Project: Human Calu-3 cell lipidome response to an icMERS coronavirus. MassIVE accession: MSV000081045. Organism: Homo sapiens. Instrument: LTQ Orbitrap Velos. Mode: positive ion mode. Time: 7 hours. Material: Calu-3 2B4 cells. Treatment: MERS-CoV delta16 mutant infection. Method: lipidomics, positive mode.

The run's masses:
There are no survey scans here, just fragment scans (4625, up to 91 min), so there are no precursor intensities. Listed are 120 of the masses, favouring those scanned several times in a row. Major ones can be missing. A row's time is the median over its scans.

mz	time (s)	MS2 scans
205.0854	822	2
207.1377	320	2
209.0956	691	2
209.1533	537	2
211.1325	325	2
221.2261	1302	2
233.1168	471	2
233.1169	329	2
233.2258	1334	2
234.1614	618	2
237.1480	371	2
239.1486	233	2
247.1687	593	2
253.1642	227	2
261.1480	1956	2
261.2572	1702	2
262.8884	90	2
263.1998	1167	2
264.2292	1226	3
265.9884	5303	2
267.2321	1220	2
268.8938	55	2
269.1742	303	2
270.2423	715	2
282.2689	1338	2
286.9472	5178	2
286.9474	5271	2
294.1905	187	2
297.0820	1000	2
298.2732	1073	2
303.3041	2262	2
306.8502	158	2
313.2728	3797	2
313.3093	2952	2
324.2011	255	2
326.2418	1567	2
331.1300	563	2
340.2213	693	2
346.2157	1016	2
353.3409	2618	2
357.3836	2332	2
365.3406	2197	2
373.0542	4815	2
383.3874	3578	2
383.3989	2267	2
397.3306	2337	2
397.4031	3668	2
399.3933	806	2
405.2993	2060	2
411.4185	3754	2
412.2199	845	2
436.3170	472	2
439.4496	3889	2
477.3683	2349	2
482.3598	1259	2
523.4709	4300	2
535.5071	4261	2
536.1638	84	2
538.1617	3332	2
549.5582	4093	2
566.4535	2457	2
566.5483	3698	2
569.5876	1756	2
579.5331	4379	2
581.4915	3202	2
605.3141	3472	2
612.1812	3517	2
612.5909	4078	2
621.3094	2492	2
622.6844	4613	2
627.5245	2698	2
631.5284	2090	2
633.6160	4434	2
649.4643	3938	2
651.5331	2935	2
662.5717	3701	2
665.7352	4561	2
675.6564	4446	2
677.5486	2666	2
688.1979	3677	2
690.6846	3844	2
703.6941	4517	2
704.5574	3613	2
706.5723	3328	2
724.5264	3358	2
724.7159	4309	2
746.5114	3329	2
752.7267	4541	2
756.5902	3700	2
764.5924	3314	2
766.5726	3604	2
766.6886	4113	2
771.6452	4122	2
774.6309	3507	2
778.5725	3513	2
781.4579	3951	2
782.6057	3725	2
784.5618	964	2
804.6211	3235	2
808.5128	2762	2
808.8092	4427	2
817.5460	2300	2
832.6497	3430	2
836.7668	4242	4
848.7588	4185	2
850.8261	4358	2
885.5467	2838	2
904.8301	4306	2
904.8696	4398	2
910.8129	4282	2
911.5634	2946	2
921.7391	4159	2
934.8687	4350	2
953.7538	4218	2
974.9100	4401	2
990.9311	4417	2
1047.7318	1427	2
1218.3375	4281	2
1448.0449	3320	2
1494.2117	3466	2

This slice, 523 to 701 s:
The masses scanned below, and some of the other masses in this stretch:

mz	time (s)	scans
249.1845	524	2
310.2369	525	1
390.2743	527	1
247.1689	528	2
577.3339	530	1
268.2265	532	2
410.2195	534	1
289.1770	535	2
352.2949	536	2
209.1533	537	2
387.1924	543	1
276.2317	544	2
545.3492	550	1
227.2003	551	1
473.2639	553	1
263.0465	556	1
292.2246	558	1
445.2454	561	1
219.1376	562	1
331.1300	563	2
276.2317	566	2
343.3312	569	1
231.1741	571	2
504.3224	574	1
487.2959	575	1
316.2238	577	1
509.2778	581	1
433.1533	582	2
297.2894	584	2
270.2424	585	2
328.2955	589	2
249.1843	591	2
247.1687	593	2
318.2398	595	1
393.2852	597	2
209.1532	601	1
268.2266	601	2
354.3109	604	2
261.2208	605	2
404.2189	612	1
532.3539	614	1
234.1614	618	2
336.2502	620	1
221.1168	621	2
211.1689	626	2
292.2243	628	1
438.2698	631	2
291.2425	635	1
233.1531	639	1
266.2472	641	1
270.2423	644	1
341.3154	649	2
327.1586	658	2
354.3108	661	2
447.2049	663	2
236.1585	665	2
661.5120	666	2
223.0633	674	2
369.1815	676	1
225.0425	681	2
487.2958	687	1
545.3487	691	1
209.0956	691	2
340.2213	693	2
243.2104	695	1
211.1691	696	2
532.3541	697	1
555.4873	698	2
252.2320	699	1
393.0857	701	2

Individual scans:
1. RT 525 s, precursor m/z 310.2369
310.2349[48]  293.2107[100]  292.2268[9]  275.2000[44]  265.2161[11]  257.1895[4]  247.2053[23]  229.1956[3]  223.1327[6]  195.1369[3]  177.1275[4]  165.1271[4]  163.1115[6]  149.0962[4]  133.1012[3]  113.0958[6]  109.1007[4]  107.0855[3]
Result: Ion formula C18H32NO3+; adduct and structure open.
Fragment ions:
109.1007 C8H13+
113.0958 C7H13O+ (C11H19NO2 lost)
163.1115 C11H15O+ (C7H17NO2 lost)
165.1271 C11H17O+ (C7H15NO2 lost)
223.1327 C13H19O3+ (C5H13N lost)
247.2053 C17H27O+ (CH5NO2 lost)
257.1895 C18H25O+ (2 H2O + NH3 lost)
265.2161 C17H29O2+ (CH3NO lost)
275.2000 C18H27O2+ (H2O + NH3 lost)
292.2268 C18H30NO2+ (H2O lost)
293.2107 C18H29O3+ (NH3 lost)
310.2349 precursor

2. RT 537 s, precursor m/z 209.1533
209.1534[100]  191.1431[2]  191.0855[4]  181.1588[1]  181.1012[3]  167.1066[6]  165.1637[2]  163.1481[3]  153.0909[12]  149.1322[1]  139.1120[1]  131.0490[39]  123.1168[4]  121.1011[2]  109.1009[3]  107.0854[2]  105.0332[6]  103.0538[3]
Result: Ion C13H21O2+, likely [M+H]+ of C13H20O2; structure open.

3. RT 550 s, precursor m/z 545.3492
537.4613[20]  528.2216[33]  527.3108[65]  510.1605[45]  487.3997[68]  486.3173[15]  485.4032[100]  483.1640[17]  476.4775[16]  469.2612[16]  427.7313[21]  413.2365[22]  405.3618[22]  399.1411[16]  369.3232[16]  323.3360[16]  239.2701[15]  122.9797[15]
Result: Ion formula probably C31H50N2O4P+. Another ion of the same compound would help confirm this. Much of the strong signal is not assigned to this ion.

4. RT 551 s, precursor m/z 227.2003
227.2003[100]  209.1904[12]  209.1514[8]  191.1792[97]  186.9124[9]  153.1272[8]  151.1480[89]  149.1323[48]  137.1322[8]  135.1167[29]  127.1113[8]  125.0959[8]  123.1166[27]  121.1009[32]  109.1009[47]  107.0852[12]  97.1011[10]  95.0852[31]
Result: Ion formula C14H27O2+; adduct and structure open.
Fragment ions:
95.0852 C7H11+ (C7H16O2 lost)
97.1011 C7H13+ (C7H14O2 lost)
107.0852 C8H11+
109.1009 C8H13+ (C6H14O2 lost)
121.1009 C9H13+
123.1166 C9H15+ (C5H12O2 lost)
125.0959 C8H13O+ (C6H14O lost)
127.1113 C8H15O+ (C6H12O lost)
137.1322 C10H17+ (C4H10O2 lost)
149.1323 C11H17+
151.1480 C11H19+ (C3H8O2 lost)
153.1272 C10H17O+ (C4H10O lost)
191.1792 C14H23+ (2 H2O lost)
209.1904 C14H25O+ (H2O lost)
227.2003 precursor

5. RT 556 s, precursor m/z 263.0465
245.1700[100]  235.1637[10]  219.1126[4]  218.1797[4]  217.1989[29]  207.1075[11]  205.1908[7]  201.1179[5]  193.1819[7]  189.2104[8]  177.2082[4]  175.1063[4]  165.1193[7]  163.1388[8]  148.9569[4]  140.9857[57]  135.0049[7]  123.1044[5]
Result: Ion formula probably C15H12KO2+. Another ion of the same compound would help confirm this. Much of the strong signal is not assigned to this ion.

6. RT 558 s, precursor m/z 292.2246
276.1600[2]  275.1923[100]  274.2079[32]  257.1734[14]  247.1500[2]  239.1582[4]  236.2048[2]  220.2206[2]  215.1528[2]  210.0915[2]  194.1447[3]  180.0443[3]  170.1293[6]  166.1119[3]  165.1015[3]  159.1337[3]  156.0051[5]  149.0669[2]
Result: Ion formula C16H31NNaO2+; adduct and structure open. Another ion of the same compound would help confirm this. Much of the strong signal is not assigned to this ion.

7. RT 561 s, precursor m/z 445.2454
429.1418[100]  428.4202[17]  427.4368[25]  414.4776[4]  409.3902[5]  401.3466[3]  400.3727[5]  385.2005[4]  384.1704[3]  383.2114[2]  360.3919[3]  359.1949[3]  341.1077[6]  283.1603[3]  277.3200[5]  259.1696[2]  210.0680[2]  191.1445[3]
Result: Reads as siloxane background ion. A better scan would help confirm this.

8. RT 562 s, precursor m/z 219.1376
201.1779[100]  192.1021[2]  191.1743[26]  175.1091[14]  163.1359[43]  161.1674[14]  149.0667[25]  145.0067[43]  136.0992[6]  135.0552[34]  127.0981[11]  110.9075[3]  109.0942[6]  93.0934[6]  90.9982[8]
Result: Ion formula C14H19O2+; adduct and structure open. A better scan would help confirm this. Much of the strong signal is not assigned to this ion.

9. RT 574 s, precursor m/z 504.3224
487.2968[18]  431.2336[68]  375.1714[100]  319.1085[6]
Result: Ion formula probably C29H47NO4P+.
Fragment ions:
319.1085 C17H20O4P+ (C12H27N lost)
375.1714 C21H28O4P+ (C8H19N lost)
431.2336 C25H36O4P+ (C4H11N lost)
487.2968 C29H44O4P+ (NH3 lost)
Structure candidates for C29H43O4P [M+NH4]+, most likely first:
CC(C)(C)c1cc2c(c(C(C)(C)C)c1)OP(=O)(O)Oc1c(cc(C(C)(C)C)cc1C(C)(C)C)C2: 0.47
not listed: 0.53

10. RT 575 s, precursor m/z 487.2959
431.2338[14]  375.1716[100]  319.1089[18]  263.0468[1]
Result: Tentatively CC(C)(C)c1cc2c(c(C(C)(C)C)c1)OP(=O)(O)Oc1c(cc(C(C)(C)C)cc1C(C)(C)C)C2 (C29H43O4P, [M+H]+). Likely class: Organic phosphoric acids and derivatives.
Fragment ions:
319.1089 C17H20O4P+ (C12H24 lost)
375.1716 C21H28O4P+ (C8H16 lost)
431.2338 C25H36O4P+ (C4H8 lost)
Structure candidates for C29H43O4P [M+H]+, most likely first:
CC(C)(C)c1cc2c(c(C(C)(C)C)c1)OP(=O)(O)Oc1c(cc(C(C)(C)C)cc1C(C)(C)C)C2: 0.54
CC(C)(C)c1ccc2c(C(C)(C)C)c1Cc1c(C(C)(C)C)ccc(c1C(C)(C)C)OP(=O)(O)O2: 0.04
COP1(=O)Oc2c(cc(C(C)(C)C)cc2C(C)(C)C)-c2cc(C(C)(C)C)cc(C(C)(C)C)c2O1: 0.04
CC(C)(C)c1cc2c(c(C(C)(C)C)c1)Cc1c(cc(C(C)(C)C)cc1C(C)(C)C)OP(=O)(O)O2: 0.04
not listed: 0.34

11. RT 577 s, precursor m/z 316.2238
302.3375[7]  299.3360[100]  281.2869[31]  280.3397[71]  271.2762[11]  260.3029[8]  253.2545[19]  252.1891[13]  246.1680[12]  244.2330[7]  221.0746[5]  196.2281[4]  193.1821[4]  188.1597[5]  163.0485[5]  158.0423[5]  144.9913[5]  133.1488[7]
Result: Ion formula C18H31NNaO2+; adduct and structure open. Another ion of the same compound would help confirm this. Much of the strong signal is not assigned to this ion.

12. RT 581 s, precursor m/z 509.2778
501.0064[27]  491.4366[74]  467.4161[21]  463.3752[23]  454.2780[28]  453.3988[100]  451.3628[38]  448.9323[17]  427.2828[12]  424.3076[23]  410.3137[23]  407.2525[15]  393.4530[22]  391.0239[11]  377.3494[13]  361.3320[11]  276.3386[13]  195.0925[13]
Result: Ion formula C29H43NaO4P+; adduct and structure open. Another ion of the same compound would help confirm this. Much of the strong signal is not assigned to this ion.

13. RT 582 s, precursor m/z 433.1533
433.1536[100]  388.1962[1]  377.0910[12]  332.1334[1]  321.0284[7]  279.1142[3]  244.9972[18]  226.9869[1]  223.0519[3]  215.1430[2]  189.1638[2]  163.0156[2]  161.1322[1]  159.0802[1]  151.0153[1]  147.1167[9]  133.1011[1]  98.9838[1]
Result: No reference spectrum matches. Ranked ion formulas (unconfirmed): C19H31O7P2+, score 0.41; C24H27NaO4P+, score 0.09. Neutral losses: C4H8 to 377.0910. Low-mass fragments fit 161.1322 C12H17+, 147.1167 C11H15+.

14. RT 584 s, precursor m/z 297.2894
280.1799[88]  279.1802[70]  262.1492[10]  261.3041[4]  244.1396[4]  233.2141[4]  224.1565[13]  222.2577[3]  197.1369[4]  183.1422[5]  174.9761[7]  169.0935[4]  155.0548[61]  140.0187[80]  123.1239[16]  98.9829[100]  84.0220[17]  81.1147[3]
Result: Ion formula C18H37N2O+; adduct and structure open. A better scan would help confirm this. Much of the strong signal is not assigned to this ion.

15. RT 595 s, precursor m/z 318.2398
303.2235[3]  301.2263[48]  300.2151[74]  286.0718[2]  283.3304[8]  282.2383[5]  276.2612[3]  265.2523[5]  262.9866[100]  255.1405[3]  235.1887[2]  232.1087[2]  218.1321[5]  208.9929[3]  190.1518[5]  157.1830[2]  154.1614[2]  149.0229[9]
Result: Ion formula probably C18H33NNaO2+. Another ion of the same compound would help confirm this. Much of the strong signal is not assigned to this ion.

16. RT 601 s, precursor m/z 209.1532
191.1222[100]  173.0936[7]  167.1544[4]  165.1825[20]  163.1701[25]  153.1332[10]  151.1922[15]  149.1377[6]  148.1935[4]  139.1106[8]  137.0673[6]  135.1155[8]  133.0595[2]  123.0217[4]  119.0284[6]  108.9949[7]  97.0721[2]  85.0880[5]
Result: Ion formula probably C13H21O2+. A better scan would help confirm this. Much of the strong signal is not assigned to this ion.

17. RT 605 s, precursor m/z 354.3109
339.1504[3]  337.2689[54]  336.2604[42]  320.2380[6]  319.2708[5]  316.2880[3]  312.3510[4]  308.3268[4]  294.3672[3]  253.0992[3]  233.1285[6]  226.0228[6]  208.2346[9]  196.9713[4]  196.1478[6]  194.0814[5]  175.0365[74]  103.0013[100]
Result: Reads as siloxane background ion. A better scan would help confirm this.

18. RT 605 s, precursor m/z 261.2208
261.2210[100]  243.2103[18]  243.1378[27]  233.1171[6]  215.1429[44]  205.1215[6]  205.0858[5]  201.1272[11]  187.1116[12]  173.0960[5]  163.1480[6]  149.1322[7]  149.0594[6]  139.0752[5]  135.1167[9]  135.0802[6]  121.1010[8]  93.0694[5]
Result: Ion formula C18H29O+; adduct and structure open.

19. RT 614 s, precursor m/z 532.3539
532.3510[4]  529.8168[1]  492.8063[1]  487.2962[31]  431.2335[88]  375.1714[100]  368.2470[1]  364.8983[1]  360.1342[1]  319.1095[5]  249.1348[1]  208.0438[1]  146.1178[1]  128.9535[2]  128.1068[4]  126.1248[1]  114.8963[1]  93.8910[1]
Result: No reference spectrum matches. Ranked ion formulas (unconfirmed): C31H51NO4P+, score 0.77. If right, neutral C31H50NO4P, [M+H]+. Assuming C31H51NO4P+: assigned product ions: 487.2962 C29H44O4P+, 431.2335 C25H36O4P+, 375.1714 C21H28O4P+, 319.1095 C17H20O4P+, 128.1068 C7H14NO+. Neutral losses: C2H7N to 487.2962.

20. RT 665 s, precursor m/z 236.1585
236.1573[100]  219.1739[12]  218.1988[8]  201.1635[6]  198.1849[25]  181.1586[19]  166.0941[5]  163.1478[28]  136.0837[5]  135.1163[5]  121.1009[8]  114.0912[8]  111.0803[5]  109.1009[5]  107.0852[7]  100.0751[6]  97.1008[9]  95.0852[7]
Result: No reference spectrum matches. No formula scored well. Low-mass fragments fit 163.1478 C12H19+, 114.0912 C6H12NO+.

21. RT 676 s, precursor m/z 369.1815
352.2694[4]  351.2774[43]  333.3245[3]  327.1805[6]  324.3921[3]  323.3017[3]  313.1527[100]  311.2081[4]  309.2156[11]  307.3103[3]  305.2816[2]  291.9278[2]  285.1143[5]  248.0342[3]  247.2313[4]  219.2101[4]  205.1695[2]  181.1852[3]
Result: Ion formula probably C21H25N2O4+. A better scan would help confirm this.

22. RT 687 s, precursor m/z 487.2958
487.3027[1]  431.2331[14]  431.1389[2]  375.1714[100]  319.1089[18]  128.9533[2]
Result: Tentatively CC(C)(C)c1cc2c(c(C(C)(C)C)c1)OP(=O)(O)Oc1c(cc(C(C)(C)C)cc1C(C)(C)C)C2 (C29H43O4P, [M+H]+). Likely class: Organic phosphoric acids and derivatives.
Fragment ions:
319.1089 C17H20O4P+ (C12H24 lost)
375.1714 C21H28O4P+ (C8H16 lost)
431.2331 C25H36O4P+ (C4H8 lost)
Structure candidates for C29H43O4P [M+H]+, most likely first:
CC(C)(C)c1cc2c(c(C(C)(C)C)c1)OP(=O)(O)Oc1c(cc(C(C)(C)C)cc1C(C)(C)C)C2: 0.53
CC(C)(C)c1ccc2c(C(C)(C)C)c1Cc1c(C(C)(C)C)ccc(c1C(C)(C)C)OP(=O)(O)O2: 0.04
COP1(=O)Oc2c(cc(C(C)(C)C)cc2C(C)(C)C)-c2cc(C(C)(C)C)cc(C(C)(C)C)c2O1: 0.04
CC(C)(C)c1cc2c(c(C(C)(C)C)c1)Cc1c(cc(C(C)(C)C)cc1C(C)(C)C)OP(=O)(O)O2: 0.04
not listed: 0.35

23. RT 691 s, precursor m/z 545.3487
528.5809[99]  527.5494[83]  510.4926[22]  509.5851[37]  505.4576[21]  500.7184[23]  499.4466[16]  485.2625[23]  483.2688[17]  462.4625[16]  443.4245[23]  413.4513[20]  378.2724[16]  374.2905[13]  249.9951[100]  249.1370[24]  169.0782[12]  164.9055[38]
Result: Ion formula probably C31H50N2O4P+. Another ion of the same compound would help confirm this. Much of the strong signal is not assigned to this ion.

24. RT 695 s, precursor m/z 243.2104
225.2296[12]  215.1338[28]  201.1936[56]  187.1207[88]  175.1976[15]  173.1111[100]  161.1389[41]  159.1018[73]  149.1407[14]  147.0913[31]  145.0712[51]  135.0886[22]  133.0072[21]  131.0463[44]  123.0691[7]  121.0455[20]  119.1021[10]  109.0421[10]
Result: Ion formula C18H27+; adduct and structure open. A better scan would help confirm this. Much of the strong signal is not assigned to this ion.

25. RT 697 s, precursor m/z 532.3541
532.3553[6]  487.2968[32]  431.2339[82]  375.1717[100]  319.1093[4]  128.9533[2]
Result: Best formula C31H50NO4P as [M+H]+; not identified further.
Fragment ions:
375.1717 C21H28O4P+ (C10H23N lost)
431.2339 C25H36O4P+ (C6H15N lost)
487.2968 C29H44O4P+ (C2H7N lost)
532.3553 precursor

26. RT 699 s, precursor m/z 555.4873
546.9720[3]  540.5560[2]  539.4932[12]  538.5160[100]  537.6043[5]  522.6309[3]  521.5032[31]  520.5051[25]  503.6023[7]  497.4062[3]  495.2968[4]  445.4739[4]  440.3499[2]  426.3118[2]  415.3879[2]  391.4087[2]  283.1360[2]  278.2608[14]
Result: Ion formula probably C36H63N2O2+. A better scan would help confirm this. Much of the strong signal is not assigned to this ion.

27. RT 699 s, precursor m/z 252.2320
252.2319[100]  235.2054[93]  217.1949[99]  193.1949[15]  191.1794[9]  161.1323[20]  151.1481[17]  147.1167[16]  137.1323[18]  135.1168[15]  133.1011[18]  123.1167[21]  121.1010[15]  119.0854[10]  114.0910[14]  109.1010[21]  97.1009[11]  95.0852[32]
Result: Ion C16H30NO+, likely [M+H]+ of C16H29NO; structure open. Likely class: Fatty Acyls.
Fragment ions:
95.0852 C7H11+ (C9H19NO lost)
97.1009 C7H13+ (C9H17NO lost)
109.1010 C8H13+ (C8H17NO lost)
114.0910 C6H12NO+ (C10H18 lost)
119.0854 C9H11+
121.1010 C9H13+ (C7H17NO lost)
123.1167 C9H15+ (C7H15NO lost)
133.1011 C10H13+
135.1168 C10H15+ (C6H15NO lost)
137.1323 C10H17+ (C6H13NO lost)
151.1481 C11H19+ (C5H11NO lost)
191.1794 C14H23+ (C2H7NO lost)
193.1949 C14H25+ (C2H5NO lost)
217.1949 C16H25+ (H2O + NH3 lost)
235.2054 C16H27O+ (NH3 lost)
252.2319 precursor

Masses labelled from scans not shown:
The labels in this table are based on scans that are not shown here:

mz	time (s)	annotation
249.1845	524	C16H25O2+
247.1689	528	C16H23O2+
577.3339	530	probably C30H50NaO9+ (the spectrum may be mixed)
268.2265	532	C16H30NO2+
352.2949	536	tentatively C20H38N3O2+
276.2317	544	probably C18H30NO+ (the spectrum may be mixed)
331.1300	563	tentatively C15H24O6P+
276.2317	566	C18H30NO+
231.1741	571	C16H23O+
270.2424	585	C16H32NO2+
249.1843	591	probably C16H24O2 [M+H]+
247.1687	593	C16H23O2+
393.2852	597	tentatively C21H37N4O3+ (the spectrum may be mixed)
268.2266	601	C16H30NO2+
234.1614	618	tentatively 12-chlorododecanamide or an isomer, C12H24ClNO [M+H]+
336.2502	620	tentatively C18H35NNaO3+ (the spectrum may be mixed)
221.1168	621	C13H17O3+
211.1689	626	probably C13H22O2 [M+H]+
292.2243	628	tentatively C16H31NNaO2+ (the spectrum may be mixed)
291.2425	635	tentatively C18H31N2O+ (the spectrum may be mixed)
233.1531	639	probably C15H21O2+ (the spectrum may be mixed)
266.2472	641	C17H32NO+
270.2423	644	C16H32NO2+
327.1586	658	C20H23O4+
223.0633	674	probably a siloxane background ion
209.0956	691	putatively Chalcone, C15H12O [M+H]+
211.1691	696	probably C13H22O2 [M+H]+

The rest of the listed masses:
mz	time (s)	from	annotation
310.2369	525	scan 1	C18H32NO3+
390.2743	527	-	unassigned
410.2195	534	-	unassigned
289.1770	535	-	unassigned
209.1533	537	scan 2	probably C13H20O2 [M+H]+
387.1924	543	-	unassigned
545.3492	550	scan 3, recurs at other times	tentatively C31H50N2O4P+ (the spectrum may be mixed) (perhaps background, or a peak's tail)
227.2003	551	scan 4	C14H27O2+
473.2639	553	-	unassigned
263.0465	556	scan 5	tentatively C15H12KO2+ (the spectrum may be mixed)
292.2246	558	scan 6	probably C16H31NNaO2+ (the spectrum may be mixed)
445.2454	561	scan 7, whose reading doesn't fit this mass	unassigned
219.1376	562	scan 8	probably C14H19O2+ (the spectrum may be mixed)
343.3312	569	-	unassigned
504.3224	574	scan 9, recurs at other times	tentatively C29H47NO4P+ (perhaps background, or a peak's tail)
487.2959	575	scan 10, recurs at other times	tentatively CC(C)(C)c1cc2c(c(C(C)(C)C)c1)OP(=O)(O)Oc1c(cc(C(C)(C)C)cc1C(C)(C)C)C2, C29H43O4P [M+H]+, usually a lab contaminant (perhaps background, or a peak's tail)
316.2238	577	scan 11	probably C18H31NNaO2+ (the spectrum may be mixed)
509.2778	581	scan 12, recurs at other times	probably C29H43NaO4P+ (the spectrum may be mixed) (perhaps background, or a peak's tail)
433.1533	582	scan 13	unassigned
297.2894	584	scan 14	probably C18H37N2O+ (the spectrum may be mixed)
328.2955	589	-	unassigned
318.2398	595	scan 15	tentatively C18H33NNaO2+ (the spectrum may be mixed)
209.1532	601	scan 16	tentatively C13H21O2+ (the spectrum may be mixed)
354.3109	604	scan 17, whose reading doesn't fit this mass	unassigned
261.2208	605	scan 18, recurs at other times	probably C18H29O+ (perhaps background, or a peak's tail)
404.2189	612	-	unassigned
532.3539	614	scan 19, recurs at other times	unassigned (perhaps background, or a peak's tail)
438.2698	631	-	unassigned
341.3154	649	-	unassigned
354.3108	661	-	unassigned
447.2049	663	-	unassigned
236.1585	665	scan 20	unassigned
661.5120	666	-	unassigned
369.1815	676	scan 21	tentatively C21H25N2O4+
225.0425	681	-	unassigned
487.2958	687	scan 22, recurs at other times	tentatively CC(C)(C)c1cc2c(c(C(C)(C)C)c1)OP(=O)(O)Oc1c(cc(C(C)(C)C)cc1C(C)(C)C)C2, C29H43O4P [M+H]+, usually a lab contaminant (perhaps background, or a peak's tail)
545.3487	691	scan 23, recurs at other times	tentatively C31H50N2O4P+ (the spectrum may be mixed) (perhaps background, or a peak's tail)
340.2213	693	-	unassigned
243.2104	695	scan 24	probably C18H27+ (the spectrum may be mixed)
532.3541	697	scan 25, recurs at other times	probably C31H50NO4P [M+H]+ (perhaps background, or a peak's tail)
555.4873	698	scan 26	tentatively C36H63N2O2+ (the spectrum may be mixed)
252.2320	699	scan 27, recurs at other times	probably C16H29NO [M+H]+ (perhaps background, or a peak's tail)
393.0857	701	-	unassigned